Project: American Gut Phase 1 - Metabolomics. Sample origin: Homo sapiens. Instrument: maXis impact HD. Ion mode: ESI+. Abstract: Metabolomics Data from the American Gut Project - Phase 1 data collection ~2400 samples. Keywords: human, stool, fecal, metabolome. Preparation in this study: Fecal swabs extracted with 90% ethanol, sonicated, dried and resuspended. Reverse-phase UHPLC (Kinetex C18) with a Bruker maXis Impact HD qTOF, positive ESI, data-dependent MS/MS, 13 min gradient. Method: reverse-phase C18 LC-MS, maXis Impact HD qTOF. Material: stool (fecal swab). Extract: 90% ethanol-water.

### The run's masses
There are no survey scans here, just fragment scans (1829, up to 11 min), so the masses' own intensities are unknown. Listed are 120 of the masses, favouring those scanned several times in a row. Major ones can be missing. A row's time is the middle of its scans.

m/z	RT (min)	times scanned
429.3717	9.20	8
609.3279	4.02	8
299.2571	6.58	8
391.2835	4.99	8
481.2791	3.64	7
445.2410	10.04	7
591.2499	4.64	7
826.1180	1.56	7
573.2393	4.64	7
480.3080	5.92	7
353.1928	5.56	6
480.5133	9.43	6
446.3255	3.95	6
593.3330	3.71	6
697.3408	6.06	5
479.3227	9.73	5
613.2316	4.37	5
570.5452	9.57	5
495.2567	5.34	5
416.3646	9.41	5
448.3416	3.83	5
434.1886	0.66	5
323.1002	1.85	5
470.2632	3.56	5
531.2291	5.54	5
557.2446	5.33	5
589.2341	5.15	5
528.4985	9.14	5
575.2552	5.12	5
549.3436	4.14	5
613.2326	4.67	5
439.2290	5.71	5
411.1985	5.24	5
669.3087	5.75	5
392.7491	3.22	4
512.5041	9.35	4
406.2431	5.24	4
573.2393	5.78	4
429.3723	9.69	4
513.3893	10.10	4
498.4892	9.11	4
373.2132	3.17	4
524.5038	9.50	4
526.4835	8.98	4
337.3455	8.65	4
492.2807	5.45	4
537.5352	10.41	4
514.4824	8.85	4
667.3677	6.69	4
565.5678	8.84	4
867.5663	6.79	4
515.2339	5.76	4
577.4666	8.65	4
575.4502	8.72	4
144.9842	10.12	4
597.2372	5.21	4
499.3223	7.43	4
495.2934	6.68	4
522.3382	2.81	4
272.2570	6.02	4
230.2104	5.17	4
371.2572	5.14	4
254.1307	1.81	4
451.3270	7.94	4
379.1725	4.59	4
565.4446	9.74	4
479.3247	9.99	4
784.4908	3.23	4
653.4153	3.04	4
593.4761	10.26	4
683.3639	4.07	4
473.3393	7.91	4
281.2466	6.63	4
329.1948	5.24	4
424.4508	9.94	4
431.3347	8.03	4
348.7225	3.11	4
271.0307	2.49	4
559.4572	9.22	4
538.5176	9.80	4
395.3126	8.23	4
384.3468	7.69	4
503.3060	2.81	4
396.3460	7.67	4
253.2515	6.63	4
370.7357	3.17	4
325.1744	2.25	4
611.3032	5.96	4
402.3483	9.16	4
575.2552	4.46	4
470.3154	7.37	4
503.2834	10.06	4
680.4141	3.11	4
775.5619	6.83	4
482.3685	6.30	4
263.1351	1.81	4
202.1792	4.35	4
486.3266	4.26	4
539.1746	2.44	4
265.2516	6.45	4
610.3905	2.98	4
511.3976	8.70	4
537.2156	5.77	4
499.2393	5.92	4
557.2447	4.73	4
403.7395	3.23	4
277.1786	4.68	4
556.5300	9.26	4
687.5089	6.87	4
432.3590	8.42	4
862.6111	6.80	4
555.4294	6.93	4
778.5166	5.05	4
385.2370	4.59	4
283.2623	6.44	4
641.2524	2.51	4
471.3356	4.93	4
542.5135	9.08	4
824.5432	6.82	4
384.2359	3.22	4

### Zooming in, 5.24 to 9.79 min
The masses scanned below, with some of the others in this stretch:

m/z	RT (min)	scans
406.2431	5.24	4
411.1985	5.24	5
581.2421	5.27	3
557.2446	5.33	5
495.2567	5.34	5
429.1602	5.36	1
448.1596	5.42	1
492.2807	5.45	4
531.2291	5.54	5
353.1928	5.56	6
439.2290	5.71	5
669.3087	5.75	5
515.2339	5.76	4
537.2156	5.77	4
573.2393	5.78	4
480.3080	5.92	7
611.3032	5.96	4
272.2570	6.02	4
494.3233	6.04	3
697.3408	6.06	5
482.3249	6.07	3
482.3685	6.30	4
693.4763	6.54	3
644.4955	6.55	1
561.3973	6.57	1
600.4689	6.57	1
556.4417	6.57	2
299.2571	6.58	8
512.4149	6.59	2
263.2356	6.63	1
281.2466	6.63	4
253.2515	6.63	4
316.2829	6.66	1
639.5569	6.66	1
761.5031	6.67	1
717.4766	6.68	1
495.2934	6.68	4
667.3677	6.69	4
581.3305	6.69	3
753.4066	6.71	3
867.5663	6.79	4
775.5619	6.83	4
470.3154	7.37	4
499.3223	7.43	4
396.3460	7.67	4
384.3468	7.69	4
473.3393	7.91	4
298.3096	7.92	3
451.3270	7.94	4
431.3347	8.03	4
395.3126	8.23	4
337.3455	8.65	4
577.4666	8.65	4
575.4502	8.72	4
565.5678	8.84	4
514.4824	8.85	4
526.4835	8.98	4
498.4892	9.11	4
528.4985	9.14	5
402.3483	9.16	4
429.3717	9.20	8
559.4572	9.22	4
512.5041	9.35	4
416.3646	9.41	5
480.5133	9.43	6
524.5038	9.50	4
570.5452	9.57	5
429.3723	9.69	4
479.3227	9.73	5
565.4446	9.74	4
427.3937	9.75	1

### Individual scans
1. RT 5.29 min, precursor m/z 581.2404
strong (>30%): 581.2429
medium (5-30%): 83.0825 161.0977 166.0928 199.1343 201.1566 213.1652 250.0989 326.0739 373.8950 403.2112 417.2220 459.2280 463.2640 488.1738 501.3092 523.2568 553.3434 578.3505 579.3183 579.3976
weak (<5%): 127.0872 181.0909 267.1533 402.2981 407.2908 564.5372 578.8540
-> Ion formula probably C33H35FN2NaO5+. This scan alone may not settle the call.

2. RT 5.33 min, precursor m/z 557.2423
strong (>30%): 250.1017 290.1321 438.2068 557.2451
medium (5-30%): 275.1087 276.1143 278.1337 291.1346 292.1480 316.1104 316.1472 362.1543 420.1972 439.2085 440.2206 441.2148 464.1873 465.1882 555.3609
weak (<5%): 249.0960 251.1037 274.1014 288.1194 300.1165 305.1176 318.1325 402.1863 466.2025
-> C33H34FN2O5+; most likely C33H33FN2O5 as [M+H]+. No structure assigned. Estimated probability 0.96.
Assigned peaks:
557.2451 C33H34FN2O5+ precursor
465.1882 C30H27NO4+•
420.1972 C29H25FN2+•
402.1863 C26H25FNO2+
362.1543 C23H21FNO2+
318.1325 C17H20NO5+
316.1472 C22H19FN+
305.1176 C17H18FO4+
300.1165 C21H15FN+
292.1480 C20H19FN+
290.1321 C20H17FN+
278.1337 C19H17FN+
275.1087 C19H14FN+•
274.1014 C19H13FN+
250.1017 C17H13FN+

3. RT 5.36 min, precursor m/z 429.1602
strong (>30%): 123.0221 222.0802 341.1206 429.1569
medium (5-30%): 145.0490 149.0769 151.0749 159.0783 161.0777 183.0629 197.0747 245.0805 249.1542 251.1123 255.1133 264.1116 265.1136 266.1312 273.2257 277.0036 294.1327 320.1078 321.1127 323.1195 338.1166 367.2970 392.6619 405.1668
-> No confident formula. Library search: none.

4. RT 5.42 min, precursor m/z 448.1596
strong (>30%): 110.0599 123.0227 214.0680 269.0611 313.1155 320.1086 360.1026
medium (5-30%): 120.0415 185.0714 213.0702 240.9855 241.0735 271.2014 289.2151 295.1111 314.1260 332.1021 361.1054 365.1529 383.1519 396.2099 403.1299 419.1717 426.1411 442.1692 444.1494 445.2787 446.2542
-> Small ions: 110.0599 C6H8NO+. No confident formula. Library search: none.

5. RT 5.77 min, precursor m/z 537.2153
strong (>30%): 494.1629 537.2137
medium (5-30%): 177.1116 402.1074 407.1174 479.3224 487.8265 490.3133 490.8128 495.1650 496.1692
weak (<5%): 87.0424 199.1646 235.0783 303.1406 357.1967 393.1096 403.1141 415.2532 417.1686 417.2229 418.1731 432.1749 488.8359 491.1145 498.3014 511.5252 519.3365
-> Ion formula probably C31H31FN2NaO4+. This ion alone may not settle the call.

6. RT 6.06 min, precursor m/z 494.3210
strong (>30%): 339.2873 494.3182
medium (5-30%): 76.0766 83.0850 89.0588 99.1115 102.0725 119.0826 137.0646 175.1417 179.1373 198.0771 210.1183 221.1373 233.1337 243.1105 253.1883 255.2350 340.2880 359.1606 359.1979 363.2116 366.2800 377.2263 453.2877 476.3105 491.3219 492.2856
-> Ion formula probably C24H49NO7P+. This scan alone may not settle the call.

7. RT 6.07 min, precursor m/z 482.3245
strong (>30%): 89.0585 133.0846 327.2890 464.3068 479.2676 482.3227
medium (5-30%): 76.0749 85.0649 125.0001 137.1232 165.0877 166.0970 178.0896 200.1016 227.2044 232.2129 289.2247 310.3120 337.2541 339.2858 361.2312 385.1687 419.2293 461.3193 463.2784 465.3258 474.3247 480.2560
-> Small ions: 89.0585 C4H9O2+, 85.0649 C5H9O+, 76.0749 C3H10NO+. Often a marker: 89.0585 (polyethylene glycol unit); isomers are possible. No confident formula. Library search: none.

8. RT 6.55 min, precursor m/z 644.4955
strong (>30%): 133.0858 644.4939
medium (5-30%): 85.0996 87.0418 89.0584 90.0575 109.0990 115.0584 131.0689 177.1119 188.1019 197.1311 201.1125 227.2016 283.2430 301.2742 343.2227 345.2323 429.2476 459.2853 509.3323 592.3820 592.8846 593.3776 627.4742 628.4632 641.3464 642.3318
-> Ion formula probably C32H70NO11+.

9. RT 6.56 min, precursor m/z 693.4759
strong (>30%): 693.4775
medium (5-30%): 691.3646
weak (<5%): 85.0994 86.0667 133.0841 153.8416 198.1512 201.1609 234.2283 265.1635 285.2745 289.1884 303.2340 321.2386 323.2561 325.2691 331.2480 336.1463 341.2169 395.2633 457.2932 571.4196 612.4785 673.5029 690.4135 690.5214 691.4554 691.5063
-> Ion formula probably C36H69O12+. This scan alone may not settle the call.

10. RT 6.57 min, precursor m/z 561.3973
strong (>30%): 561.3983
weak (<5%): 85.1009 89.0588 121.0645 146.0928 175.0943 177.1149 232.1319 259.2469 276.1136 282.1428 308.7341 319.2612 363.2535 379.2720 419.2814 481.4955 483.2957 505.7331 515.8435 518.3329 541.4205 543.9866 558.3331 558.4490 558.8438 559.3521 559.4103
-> Small ions: 121.0645 C8H9O+, 89.0588 C4H9O2+, 85.1009 C6H13+. Often a marker: 89.0588 (polyethylene glycol unit); isomers are possible. No confident formula. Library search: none.

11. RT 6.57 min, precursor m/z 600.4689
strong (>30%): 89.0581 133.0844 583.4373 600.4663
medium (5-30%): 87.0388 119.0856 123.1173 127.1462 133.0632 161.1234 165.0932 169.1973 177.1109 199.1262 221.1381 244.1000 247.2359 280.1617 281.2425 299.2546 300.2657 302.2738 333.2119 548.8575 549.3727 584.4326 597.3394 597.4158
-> Composition C30H66NO10+; not identified further.

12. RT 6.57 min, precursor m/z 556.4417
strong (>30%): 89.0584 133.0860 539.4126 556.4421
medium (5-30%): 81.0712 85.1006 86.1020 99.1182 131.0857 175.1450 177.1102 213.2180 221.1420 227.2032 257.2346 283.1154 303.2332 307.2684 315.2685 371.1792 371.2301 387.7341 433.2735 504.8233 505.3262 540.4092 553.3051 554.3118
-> C28H62NO9+; most likely C28H58O9 as [M+NH4]+. No structure assigned.

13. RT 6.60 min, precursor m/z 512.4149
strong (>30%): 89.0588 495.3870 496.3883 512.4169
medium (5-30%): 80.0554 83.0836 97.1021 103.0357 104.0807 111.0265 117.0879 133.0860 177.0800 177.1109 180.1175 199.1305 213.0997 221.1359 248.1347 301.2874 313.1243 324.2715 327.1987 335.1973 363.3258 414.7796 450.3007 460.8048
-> Losses from the precursor: NH3 to 495.3870. Small ions: 133.0860 C6H13O3+, 104.0807 C3H10N3O+, 89.0588 C4H9O2+. Often a marker: 133.0860 (polyethylene glycol unit), 89.0588 (polyethylene glycol unit); isomers are possible. No confident formula. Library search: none.

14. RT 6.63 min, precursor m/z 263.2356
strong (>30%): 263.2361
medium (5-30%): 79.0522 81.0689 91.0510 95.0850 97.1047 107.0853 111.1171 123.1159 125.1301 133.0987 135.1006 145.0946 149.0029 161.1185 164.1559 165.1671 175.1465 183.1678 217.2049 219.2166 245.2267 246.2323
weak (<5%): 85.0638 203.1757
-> Composition C18H31O+; not identified further. This scan alone may not settle the call.

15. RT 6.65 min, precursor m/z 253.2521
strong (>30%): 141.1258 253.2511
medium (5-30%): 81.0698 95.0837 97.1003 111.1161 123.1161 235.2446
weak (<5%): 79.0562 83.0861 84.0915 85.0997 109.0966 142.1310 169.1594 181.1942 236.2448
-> C17H33O+; most likely C17H32O as [M+H]+. No structure assigned. This scan alone may not settle the call. Estimated probability 0.83.
Assigned peaks:
253.2511 C17H33O+ precursor
181.1942 C13H25+ loss of C4H8O
141.1258 C9H17O+
123.1161 C9H15+
111.1161 C8H15+
97.1003 C7H13+
85.0997 C6H13+
81.0698 C6H9+
Candidates for C17H32O [M+H]+, with the chance of each:
0.13 heptadec-16-en-7-one, C=CCCCCCCCCC(=O)CCCCCC
0.11 Siphonarienone, CCCC(C)CC(C)CC(C)C=C(C)C(=O)CC
0.04 heptadec-6-en-2-one, CCCCCCCCCCC=CCCCC(C)=O
0.04 1,16-Heptadecadien-3-one, C=CCCCCCCCCCCCCC(=O)CC
0.68 other

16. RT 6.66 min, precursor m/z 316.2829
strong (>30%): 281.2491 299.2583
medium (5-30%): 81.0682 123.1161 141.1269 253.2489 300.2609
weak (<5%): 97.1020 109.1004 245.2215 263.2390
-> Small ions: 141.1269 C9H17O+. No confident formula. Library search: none.

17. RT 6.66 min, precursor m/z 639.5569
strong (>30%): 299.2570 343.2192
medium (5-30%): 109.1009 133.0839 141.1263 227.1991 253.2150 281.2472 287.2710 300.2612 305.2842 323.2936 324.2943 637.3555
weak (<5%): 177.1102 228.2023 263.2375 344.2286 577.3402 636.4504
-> Ion formula probably C39H75O6+.
Assigned peaks:
323.2936 C21H39O2+
299.2570 C18H35O3+
287.2710 C21H35+
281.2472 C18H33O2+
253.2150 C16H29O2+
227.1991 C14H27O2+
141.1263 C9H17O+
109.1009 C8H13+

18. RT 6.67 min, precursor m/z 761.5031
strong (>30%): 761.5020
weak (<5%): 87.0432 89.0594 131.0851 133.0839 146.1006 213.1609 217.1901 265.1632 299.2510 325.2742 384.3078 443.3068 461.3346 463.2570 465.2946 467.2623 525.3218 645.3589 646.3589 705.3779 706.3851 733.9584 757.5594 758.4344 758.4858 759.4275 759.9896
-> Ion formula probably C40H73O13+. This scan alone may not settle the call.

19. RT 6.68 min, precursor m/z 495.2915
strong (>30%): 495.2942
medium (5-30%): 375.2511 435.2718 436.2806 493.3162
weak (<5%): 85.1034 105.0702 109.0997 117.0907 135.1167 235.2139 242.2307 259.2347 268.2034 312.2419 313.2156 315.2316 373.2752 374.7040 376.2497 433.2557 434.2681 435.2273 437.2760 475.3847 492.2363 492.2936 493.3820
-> Small ions: 135.1167 C10H15+, 117.0907 C6H13O2+, 109.0997 C8H13+, 105.0702 C8H9+. No confident formula. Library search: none.

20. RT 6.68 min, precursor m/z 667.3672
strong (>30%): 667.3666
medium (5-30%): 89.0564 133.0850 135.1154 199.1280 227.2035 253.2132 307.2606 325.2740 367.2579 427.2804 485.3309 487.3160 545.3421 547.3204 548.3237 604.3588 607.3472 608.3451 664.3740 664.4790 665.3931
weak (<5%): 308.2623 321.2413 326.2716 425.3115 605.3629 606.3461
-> Small ions: 135.1154 C10H15+. No confident formula. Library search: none.

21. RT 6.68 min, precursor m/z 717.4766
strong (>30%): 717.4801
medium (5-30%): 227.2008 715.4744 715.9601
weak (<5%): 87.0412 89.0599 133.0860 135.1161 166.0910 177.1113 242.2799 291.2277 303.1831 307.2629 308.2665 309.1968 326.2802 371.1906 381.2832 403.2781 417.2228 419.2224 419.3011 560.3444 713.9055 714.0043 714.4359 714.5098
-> Small ions: 135.1161 C10H15+, 133.0860 C6H13O3+, 89.0599 C4H9O2+. Often a marker: 133.0860 (polyethylene glycol unit), 89.0599 (polyethylene glycol unit); isomers are possible. No confident formula. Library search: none.

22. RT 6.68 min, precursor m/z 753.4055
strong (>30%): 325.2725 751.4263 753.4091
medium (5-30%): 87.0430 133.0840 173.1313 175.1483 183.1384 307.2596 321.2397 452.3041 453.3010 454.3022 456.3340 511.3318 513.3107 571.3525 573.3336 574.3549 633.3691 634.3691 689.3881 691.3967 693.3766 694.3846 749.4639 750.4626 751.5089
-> Losses from the precursor: CH2O2 + H2O to 689.3881. Small ions: 173.1313 C13H17+, 87.0430 C4H7O2+. No confident formula. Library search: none.

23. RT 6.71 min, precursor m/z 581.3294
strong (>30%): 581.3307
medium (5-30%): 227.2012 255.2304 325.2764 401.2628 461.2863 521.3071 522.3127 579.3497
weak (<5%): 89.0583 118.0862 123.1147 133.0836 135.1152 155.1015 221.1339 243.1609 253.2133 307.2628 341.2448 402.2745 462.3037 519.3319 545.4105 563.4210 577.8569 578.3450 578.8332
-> Ion formula probably C31H49O10+. This scan alone may not settle the call.

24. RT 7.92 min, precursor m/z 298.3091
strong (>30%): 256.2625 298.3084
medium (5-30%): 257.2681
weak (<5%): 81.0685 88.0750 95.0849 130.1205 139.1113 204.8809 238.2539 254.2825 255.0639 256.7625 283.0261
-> C19H40NO+; most likely C19H39NO as [M+H]+. No structure assigned. Estimated probability 0.74.
Assigned peaks:
298.3084 C19H40NO+ precursor
256.2625 C16H34NO+ loss of C3H6
254.2825 C17H36N+ loss of C2H4O
139.1113 C9H15O+
95.0849 C7H11+
88.0750 C4H10NO+
81.0685 C6H9+

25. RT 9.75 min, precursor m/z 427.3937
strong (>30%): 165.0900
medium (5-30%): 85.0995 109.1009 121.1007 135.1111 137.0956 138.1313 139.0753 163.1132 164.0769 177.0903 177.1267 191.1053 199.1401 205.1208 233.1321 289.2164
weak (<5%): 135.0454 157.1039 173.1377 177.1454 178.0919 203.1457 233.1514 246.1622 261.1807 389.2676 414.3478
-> Ion formula probably C30H51O+. Some main peaks are unassigned, so the spectrum may be mixed.

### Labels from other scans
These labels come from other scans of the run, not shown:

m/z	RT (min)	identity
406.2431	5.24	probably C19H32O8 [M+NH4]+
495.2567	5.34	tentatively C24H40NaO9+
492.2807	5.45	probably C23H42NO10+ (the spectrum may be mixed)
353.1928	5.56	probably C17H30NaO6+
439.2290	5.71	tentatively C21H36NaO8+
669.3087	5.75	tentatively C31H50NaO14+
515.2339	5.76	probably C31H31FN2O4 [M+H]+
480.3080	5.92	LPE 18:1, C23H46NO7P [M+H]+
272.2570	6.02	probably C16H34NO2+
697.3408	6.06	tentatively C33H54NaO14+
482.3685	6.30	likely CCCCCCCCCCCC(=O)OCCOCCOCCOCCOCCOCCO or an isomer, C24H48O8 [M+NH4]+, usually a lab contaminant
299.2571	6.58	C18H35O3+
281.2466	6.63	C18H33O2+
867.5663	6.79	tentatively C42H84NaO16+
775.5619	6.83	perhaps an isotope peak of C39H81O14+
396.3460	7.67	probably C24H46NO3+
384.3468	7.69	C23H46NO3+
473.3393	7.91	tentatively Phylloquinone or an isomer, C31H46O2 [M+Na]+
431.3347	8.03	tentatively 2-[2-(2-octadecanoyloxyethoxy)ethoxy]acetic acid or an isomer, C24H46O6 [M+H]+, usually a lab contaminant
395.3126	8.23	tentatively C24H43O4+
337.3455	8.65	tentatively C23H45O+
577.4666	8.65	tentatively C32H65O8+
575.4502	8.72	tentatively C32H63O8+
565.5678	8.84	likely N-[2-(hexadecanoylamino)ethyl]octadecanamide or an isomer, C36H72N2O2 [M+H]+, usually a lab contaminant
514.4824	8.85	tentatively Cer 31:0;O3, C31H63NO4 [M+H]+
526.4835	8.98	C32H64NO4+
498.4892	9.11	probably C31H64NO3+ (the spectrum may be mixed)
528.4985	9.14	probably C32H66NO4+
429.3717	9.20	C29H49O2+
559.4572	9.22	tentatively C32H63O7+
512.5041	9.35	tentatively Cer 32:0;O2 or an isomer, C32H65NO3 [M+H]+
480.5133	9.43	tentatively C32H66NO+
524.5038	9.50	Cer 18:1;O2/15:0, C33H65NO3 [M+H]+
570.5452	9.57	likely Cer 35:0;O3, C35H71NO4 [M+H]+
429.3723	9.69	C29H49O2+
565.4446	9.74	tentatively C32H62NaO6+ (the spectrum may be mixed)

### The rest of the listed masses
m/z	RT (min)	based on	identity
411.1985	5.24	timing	probably [M+Na]+ of the molecule that gives 406.2431 (C19H32O8)
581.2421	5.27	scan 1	tentatively C33H35FN2NaO5+
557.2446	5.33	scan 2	probably C33H33FN2O5 [M+H]+
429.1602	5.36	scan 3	unlabelled
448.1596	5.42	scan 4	unlabelled
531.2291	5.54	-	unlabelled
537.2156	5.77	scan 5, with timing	probably [M+Na]+ of the molecule that gives 515.2339 (C31H31FN2O4)
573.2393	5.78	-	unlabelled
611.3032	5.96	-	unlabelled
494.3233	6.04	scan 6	tentatively C24H49NO7P+
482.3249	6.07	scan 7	unlabelled
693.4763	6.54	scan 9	tentatively C36H69O12+
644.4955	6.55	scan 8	tentatively C32H70NO11+
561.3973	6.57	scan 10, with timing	probably [M+Na]+ of the molecule that gives 556.4417 (C28H58O9)
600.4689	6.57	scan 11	probably C30H66NO10+
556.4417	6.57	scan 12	probably C28H58O9 [M+NH4]+
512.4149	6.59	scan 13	unlabelled
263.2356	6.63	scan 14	probably C18H31O+
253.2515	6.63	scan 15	probably C17H32O [M+H]+
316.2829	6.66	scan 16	unlabelled
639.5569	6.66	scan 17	tentatively C39H75O6+
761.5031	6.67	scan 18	tentatively C40H73O13+
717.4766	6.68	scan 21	unlabelled
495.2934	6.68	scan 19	unlabelled
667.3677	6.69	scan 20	unlabelled
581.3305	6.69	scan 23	tentatively C31H49O10+
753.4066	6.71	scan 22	unlabelled
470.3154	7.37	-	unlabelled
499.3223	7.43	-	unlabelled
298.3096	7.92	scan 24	probably C19H39NO [M+H]+
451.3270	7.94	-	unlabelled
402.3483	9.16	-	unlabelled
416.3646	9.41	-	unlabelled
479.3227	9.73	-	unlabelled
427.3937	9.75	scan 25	tentatively C30H51O+ (the spectrum may be mixed)

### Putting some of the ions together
- At 5.24 min, 2 masses probably come from one molecule, C19H32O8: 406.2431 [M+NH4]+ and 411.1985 [M+Na]+.
- At 5.76 min, 2 masses probably come from one molecule, C31H31FN2O4: 515.2339 [M+H]+ and 537.2156 [M+Na]+.
- At 6.57 min, 2 masses probably come from one molecule, C28H58O9: 556.4417 [M+NH4]+ and 561.3973 [M+Na]+.